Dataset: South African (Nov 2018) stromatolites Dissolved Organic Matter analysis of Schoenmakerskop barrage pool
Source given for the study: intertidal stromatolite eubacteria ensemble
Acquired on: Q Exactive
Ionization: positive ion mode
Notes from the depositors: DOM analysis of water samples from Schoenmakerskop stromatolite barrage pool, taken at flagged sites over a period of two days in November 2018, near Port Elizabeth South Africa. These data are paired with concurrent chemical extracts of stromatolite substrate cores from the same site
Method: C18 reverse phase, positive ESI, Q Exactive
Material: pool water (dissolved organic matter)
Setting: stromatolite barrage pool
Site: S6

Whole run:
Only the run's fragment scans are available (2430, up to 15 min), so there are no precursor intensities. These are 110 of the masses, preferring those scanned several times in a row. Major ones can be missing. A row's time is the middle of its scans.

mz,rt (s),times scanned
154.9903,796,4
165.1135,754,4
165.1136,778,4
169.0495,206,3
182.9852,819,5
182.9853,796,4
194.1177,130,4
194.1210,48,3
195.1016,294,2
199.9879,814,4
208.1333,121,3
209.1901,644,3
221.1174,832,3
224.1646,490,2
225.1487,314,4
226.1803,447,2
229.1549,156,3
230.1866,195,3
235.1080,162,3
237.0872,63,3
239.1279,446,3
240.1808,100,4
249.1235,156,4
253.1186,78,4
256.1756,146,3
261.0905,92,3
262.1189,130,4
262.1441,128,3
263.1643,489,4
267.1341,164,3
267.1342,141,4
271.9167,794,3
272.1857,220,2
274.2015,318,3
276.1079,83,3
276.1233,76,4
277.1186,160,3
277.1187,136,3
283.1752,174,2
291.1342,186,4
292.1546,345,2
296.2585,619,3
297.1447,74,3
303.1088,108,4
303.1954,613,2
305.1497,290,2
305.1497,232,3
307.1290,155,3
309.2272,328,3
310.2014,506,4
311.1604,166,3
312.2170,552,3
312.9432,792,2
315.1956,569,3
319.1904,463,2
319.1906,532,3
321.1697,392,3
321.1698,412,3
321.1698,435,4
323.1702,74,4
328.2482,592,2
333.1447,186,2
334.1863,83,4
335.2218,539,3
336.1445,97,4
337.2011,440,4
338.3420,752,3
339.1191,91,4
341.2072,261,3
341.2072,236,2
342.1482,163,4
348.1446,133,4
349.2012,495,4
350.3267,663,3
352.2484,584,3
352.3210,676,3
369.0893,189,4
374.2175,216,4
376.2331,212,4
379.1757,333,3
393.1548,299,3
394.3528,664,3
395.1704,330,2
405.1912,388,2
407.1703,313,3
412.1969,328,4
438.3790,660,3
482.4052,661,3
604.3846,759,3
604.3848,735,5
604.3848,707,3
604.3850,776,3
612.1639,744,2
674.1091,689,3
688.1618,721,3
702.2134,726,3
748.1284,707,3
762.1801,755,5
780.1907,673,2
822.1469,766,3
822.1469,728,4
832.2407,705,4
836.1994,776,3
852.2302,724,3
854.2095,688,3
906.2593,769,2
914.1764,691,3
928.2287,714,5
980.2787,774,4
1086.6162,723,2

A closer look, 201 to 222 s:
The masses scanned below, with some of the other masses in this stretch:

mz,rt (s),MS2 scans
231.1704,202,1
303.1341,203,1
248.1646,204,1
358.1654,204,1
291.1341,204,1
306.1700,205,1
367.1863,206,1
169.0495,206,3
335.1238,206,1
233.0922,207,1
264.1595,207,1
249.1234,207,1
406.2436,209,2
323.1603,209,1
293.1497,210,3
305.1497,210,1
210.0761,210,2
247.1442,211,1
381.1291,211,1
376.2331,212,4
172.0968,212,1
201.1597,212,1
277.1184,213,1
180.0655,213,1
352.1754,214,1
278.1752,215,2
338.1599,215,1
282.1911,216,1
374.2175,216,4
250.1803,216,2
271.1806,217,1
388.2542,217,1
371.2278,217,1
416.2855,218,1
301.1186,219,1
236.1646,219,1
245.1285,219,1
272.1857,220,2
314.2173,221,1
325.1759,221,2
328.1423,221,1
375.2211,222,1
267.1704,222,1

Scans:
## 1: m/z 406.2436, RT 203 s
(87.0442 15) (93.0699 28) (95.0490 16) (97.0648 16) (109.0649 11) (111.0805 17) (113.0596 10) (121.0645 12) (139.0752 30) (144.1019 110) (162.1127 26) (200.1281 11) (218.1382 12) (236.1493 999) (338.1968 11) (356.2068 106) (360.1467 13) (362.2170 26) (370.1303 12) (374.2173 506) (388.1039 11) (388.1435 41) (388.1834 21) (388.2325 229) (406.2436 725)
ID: Best ion formula, uncertain: C19H36NO8+.
Assigned peaks:
  406.2436: C19H36NO8+ precursor
  388.2325: C19H34NO7+
  374.2173: C18H32NO7+
  356.2068: C18H30NO6+
  236.1493: C10H22NO5+
  144.1019: C7H14NO2+

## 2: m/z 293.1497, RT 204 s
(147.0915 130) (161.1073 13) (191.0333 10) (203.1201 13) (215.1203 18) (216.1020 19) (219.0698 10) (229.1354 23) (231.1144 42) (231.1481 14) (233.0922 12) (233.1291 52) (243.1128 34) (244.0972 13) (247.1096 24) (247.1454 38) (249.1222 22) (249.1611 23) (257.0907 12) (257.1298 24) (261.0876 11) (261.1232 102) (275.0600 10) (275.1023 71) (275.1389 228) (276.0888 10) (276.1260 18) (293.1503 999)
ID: Composition C15H21N2O4+; not identified further.
Assigned peaks:
  293.1503: C15H21N2O4+ precursor
  275.1389: C15H19N2O3+
  261.1232: C14H17N2O3+
  244.0972: C14H14NO3+
  243.1128: C14H15N2O2+
  233.1291: C13H17N2O2+
  233.0922: C12H13N2O3+
  231.1481: C14H19N2O+
  216.1020: C13H14NO2+
  191.0333: C10H7O4+
  161.1073: C10H13N2+
  147.0915: C9H11N2+

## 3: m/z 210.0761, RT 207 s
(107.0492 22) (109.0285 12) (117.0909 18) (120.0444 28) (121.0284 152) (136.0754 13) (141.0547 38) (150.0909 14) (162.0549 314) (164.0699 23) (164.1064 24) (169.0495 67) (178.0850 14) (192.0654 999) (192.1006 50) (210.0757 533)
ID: Ion C10H12NO4+, likely [M+H]+ of C10H11NO4; structure open.
Assigned peaks:
  210.0757: C10H12NO4+ precursor
  192.0654: C10H10NO3+
  169.0495: C8H9O4+
  162.0549: C9H8NO2+
  121.0284: C7H5O2+

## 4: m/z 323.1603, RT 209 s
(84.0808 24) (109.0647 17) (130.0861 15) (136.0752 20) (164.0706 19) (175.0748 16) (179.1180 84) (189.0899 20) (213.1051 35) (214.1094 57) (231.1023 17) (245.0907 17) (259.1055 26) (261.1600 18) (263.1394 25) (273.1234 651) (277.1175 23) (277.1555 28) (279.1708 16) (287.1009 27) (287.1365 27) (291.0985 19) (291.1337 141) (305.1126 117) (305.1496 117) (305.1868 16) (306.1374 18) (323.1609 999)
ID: Ion C16H23N2O5+, likely [M+H]+ of C16H22N2O5; structure open.
Possible structures for C16H22N2O5 [M+H]+ (probability):
  Terezine C, COC1=NC(OC)(C(C)C)C(=O)NC1(O)C(O)c1ccccc1, p=0.18
  not listed, p=0.82
Assigned peaks:
  323.1609: C16H23N2O5+ precursor
  305.1496: C16H21N2O4+
  291.1337: C15H19N2O4+
  277.1555: C15H21N2O3+
  273.1234: C15H17N2O3+
  179.1180: C10H15N2O+

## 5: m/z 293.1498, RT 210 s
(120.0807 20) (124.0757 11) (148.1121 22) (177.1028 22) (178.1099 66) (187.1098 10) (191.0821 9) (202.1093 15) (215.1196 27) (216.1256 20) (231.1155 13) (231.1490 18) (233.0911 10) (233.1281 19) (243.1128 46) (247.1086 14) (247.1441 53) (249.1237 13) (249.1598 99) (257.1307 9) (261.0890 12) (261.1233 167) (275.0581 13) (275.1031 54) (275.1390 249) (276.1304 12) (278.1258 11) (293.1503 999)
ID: Composition C15H21N2O4+; not identified further.
Assigned peaks:
  293.1503: C15H21N2O4+ precursor
  275.1390: C15H19N2O3+
  261.1233: C14H17N2O3+
  249.1598: C14H21N2O2+
  249.1237: C13H17N2O3+
  247.1441: C14H19N2O2+
  243.1128: C14H15N2O2+
  233.1281: C13H17N2O2+
  231.1490: C14H19N2O+
  178.1099: C10H14N2O+•
  177.1028: C10H13N2O+
  148.1121: C10H14N+
  124.0757: C7H10NO+
  120.0807: C8H10N+

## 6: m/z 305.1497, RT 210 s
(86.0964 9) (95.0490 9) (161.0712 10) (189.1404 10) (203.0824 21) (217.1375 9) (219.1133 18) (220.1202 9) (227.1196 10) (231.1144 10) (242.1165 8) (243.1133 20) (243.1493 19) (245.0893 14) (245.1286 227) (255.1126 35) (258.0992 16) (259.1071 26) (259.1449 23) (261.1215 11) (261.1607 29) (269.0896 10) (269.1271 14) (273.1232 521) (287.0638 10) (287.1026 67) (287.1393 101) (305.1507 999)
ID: Comes out with scan 4, and the two masses fit one molecule, C16H22N2O5, as [M+H]+ there and [M+H-H2O]+ here. So this ion is probably C16H21N2O4+.
Assigned peaks:
  305.1507: C16H21N2O4+ precursor
  287.1393: C16H19N2O3+
  273.1232: C15H17N2O3+
  259.1449: C15H19N2O2+
  259.1071: C14H15N2O3+
  255.1126: C15H15N2O2+
  245.1286: C14H17N2O2+
  203.0824: C11H11N2O2+

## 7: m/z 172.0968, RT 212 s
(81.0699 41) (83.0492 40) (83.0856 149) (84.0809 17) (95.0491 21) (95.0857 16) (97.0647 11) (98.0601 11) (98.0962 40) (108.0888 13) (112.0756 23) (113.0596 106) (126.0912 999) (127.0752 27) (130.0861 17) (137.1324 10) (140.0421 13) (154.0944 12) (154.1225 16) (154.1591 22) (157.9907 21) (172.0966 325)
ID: Ion C8H14NO3+, likely [M+H]+ of C8H13NO3; structure open. This scan alone may not settle the call.
Assigned peaks:
  172.0966: C8H14NO3+ precursor
  126.0912: C7H12NO+
  113.0596: C6H9O2+
  83.0856: C6H11+
  83.0492: C5H7O+
  81.0699: C6H9+

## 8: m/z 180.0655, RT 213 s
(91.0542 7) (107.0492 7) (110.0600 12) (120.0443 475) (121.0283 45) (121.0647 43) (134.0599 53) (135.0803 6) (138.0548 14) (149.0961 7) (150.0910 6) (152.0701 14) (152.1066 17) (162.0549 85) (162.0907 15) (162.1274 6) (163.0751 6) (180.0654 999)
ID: Composition C9H10NO3+; not identified further.
Assigned peaks:
  180.0654: C9H10NO3+ precursor
  162.0549: C9H8NO2+
  134.0599: C8H8NO+
  121.0647: C8H9O+
  121.0283: C7H5O2+
  120.0443: C7H6NO+

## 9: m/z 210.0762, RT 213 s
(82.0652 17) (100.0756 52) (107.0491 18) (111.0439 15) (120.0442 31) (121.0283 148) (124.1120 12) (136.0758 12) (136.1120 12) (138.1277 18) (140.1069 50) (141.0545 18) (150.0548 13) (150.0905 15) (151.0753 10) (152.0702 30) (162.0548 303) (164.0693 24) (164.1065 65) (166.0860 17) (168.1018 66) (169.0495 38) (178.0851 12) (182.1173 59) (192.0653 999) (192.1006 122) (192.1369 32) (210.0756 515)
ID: Ion C10H12NO4+, likely [M+H]+ of C10H11NO4; structure open.
Assigned peaks:
  210.0756: C10H12NO4+ precursor
  192.0653: C10H10NO3+
  162.0548: C9H8NO2+
  121.0283: C7H5O2+

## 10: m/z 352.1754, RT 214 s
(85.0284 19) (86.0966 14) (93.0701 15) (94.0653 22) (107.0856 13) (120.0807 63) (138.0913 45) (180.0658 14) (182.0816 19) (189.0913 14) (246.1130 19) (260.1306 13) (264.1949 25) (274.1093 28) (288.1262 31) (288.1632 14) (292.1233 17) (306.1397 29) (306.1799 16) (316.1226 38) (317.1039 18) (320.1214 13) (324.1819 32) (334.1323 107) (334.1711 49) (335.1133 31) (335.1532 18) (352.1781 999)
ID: Fragments with one fitting formula: 138.0913 C8H12NO+, 120.0807 C8H10N+, 107.0856 C8H11+, 94.0653 C6H8N+, 93.0701 C7H9+, 86.0966 C5H12N+, 85.0284 C4H5O2+.

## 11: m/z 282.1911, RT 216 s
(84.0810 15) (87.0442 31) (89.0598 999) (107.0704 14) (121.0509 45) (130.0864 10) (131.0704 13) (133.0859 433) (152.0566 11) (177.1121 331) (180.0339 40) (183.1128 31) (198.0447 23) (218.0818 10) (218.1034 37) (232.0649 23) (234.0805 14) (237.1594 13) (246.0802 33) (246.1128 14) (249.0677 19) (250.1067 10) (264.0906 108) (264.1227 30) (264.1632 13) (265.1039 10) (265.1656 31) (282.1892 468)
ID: Likely 18-Crown-6, C1COCCOCCOCCOCCOCCO1 (C12H24O6, [M+NH4]+). Likely class: Organooxygen compounds.
Possible structures for C12H24O6 [M+NH4]+ (probability):
  18-Crown-6, C1COCCOCCOCCOCCOCCO1, p=0.78
  not listed, p=0.22
Assigned peaks:
  282.1892: C12H28NO6+ precursor
  177.1121: C8H17O4+
  133.0859: C6H13O3+
  89.0598: C4H9O2+

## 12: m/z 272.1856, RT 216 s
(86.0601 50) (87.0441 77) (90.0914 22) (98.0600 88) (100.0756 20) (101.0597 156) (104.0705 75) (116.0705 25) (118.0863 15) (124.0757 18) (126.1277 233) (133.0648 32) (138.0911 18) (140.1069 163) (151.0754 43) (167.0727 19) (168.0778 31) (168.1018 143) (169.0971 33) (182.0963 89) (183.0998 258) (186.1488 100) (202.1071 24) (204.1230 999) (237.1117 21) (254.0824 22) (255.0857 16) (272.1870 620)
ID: Best ion formula, uncertain: C14H26NO4+.
Assigned peaks:
  272.1870: C14H26NO4+ precursor
  204.1230: C9H18NO4+
  186.1488: C10H20NO2+
  168.1018: C9H14NO2+
  140.1069: C8H14NO+
  126.1277: C8H16N+
  104.0705: C4H10NO2+
  101.0597: C5H9O2+
  98.0600: C5H8NO+
  87.0441: C4H7O2+
  86.0601: C4H8NO+

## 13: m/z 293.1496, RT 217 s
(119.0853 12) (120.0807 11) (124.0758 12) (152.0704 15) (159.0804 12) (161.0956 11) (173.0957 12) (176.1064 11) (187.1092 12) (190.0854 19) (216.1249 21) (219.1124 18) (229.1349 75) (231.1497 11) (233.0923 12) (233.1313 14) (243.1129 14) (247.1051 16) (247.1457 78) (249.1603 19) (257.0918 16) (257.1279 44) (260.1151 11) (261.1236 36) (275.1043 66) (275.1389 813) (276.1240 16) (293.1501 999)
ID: Composition C15H21N2O4+; not identified further.
Assigned peaks:
  293.1501: C15H21N2O4+ precursor
  275.1389: C15H19N2O3+
  261.1236: C14H17N2O3+
  257.1279: C15H17N2O2+

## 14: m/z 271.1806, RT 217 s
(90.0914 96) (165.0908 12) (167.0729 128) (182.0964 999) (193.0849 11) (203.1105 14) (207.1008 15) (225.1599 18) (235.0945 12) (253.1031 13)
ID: Likely Doxylamine, CN(C)CCOC(C)(c1ccccc1)c1ccccn1 (C17H22N2O, [M+H]+). Likely class: Benzene and substituted derivatives.
Possible structures for C17H22N2O [M+H]+ (probability):
  Doxylamine, CN(C)CCOC(C)(c1ccccc1)c1ccccn1, p=0.87
  not listed, p=0.13
Assigned peaks:
  182.0964: C13H12N+ (piece *C(C)(c1ccccc1)c1ccccn1)
  167.0729: C12H9N+•
  90.0914: C4H12NO+ (piece *OCCN(C)C)

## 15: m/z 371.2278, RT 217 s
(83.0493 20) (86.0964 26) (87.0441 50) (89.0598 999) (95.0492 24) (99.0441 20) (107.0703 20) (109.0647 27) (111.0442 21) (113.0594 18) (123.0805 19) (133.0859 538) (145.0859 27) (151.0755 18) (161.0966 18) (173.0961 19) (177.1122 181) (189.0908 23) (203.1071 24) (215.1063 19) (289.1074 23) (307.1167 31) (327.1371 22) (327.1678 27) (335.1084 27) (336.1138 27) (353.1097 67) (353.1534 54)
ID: Likely Octaethylene glycol, OCCOCCOCCOCCOCCOCCOCCOCCO (C16H34O9, [M+H]+). Likely class: Organooxygen compounds.
Possible structures for C16H34O9 [M+H]+ (probability):
  Octaethylene glycol, OCCOCCOCCOCCOCCOCCOCCOCCO, p=0.88
  not listed, p=0.12
Assigned peaks:
  177.1122: C8H17O4+ (piece *CCOCCOCCOCCO)
  133.0859: C6H13O3+ (piece *CCOCCOCCO)
  89.0598: C4H9O2+ (piece *CCOCCO)
  87.0441: C4H7O2+

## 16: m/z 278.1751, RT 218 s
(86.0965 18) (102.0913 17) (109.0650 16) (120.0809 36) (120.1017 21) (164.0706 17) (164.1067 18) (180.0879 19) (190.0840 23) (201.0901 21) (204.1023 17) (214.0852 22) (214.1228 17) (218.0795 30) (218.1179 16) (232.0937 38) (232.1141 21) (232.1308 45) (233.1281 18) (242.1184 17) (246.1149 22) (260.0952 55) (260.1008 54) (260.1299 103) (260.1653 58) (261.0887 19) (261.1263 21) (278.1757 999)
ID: Best ion formula, uncertain: C16H24NO3+. This scan alone may not settle the call.

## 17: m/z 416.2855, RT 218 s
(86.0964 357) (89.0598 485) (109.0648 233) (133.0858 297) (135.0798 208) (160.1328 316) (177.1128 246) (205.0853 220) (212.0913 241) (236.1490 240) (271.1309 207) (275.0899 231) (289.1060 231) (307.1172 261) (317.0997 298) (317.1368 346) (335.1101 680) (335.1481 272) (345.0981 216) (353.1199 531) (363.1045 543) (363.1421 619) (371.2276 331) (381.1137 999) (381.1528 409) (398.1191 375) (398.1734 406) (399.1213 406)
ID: Best ion formula, uncertain: C18H42NO9+. This scan alone may not settle the call.

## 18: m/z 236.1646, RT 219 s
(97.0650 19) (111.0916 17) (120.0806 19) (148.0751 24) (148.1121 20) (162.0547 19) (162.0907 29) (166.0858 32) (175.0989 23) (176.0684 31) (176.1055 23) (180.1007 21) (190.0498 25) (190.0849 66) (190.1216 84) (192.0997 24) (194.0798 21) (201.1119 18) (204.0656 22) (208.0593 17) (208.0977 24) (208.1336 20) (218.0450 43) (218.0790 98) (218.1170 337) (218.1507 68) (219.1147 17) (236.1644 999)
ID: Best ion formula, uncertain: C14H22NO2+.

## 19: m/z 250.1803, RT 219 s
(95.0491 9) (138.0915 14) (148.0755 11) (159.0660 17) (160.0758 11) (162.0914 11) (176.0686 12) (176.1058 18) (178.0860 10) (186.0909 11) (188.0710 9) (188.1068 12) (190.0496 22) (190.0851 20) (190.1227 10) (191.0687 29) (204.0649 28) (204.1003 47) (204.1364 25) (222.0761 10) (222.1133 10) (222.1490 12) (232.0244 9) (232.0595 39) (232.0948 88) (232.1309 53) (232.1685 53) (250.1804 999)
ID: Best ion formula, uncertain: C15H24NO2+. This scan alone may not settle the call.

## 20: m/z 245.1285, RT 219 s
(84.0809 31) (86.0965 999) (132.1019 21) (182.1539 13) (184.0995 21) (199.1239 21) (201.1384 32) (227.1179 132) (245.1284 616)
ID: Composition C14H17N2O2+; not identified further.
Assigned peaks:
  245.1284: C14H17N2O2+ precursor
  227.1179: C14H15N2O+
  86.0965: C5H12N+

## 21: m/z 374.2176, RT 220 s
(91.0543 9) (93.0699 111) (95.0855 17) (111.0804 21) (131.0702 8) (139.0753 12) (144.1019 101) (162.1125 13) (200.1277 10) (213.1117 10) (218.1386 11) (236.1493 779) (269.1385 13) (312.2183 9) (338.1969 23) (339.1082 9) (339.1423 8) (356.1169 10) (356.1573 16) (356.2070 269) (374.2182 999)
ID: A weak lead: LDGTS 8:2;O, C18H31NO7, [M+H]+.
Assigned peaks:
  374.2182: C18H32NO7+ precursor
  356.2070: C18H30NO6+
  236.1493: C10H22NO5+
  144.1019: C7H14NO2+
  93.0699: C7H9+

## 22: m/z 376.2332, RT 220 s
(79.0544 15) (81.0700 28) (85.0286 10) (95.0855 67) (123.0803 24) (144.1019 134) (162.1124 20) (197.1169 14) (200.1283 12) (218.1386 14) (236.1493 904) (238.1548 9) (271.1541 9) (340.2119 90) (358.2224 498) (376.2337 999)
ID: A weak lead: LDGTS 8:1;O, C18H33NO7, [M+H]+.
Assigned peaks:
  376.2337: C18H34NO7+ precursor
  358.2224: C18H32NO6+
  340.2119: C18H30NO5+
  236.1493: C10H22NO5+
  144.1019: C7H14NO2+
  95.0855: C7H11+

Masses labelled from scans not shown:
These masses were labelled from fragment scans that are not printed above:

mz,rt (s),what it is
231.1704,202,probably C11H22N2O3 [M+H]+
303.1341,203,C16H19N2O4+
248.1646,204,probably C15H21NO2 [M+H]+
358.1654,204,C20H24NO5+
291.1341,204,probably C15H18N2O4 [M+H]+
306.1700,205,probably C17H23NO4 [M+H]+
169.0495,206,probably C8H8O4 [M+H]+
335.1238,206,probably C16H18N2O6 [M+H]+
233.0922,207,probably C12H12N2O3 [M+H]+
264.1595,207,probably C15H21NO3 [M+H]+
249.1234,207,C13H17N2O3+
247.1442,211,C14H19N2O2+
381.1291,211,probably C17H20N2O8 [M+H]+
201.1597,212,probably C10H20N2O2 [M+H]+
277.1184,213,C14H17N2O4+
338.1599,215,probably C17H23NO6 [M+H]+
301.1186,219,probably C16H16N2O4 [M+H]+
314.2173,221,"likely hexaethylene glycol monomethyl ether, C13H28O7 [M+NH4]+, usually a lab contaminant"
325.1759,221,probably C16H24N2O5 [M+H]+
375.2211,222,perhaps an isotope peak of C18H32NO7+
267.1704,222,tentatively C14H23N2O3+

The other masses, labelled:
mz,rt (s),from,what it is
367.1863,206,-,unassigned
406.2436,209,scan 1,tentatively C19H36NO8+
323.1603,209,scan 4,probably C16H22N2O5 [M+H]+
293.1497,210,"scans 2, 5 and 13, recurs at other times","C15H21N2O4+ (perhaps background, or a peak's tail)"
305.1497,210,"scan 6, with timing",probably [M+H-H2O]+ of the molecule that gives 323.1603 (C16H22N2O5)
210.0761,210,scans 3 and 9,probably C10H11NO4 [M+H]+
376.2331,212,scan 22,"tentatively LDGTS 8:1;O, C18H33NO7 [M+H]+"
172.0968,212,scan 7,probably C8H13NO3 [M+H]+
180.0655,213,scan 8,C9H10NO3+
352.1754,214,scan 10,unassigned
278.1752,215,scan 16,tentatively C16H24NO3+
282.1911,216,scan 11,"likely 18-Crown-6, C12H24O6 [M+NH4]+, usually a lab contaminant"
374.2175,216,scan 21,"tentatively LDGTS 8:2;O, C18H31NO7 [M+H]+"
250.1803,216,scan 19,tentatively C15H24NO2+
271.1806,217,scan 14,"likely Doxylamine, C17H22N2O [M+H]+"
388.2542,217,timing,"probably [M+NH4]+ of the molecule that gives 371.2278 (likely Octaethylene glycol), usually a lab contaminant"
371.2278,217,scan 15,"likely Octaethylene glycol, C16H34O9 [M+H]+, usually a lab contaminant"
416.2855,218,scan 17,tentatively C18H42NO9+
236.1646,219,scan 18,tentatively C14H22NO2+
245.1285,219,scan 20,C14H17N2O2+
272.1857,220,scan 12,tentatively C14H26NO4+
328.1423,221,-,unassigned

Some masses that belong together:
- At 209 s, 2 masses probably come from one molecule, C16H22N2O5: 323.1603 [M+H]+ and 305.1497 [M+H-H2O]+.
- At 217 s, 2 masses probably come from one molecule, likely Octaethylene glycol (C16H34O9), usually a lab contaminant: 371.2278 [M+H]+ and 388.2542 [M+NH4]+.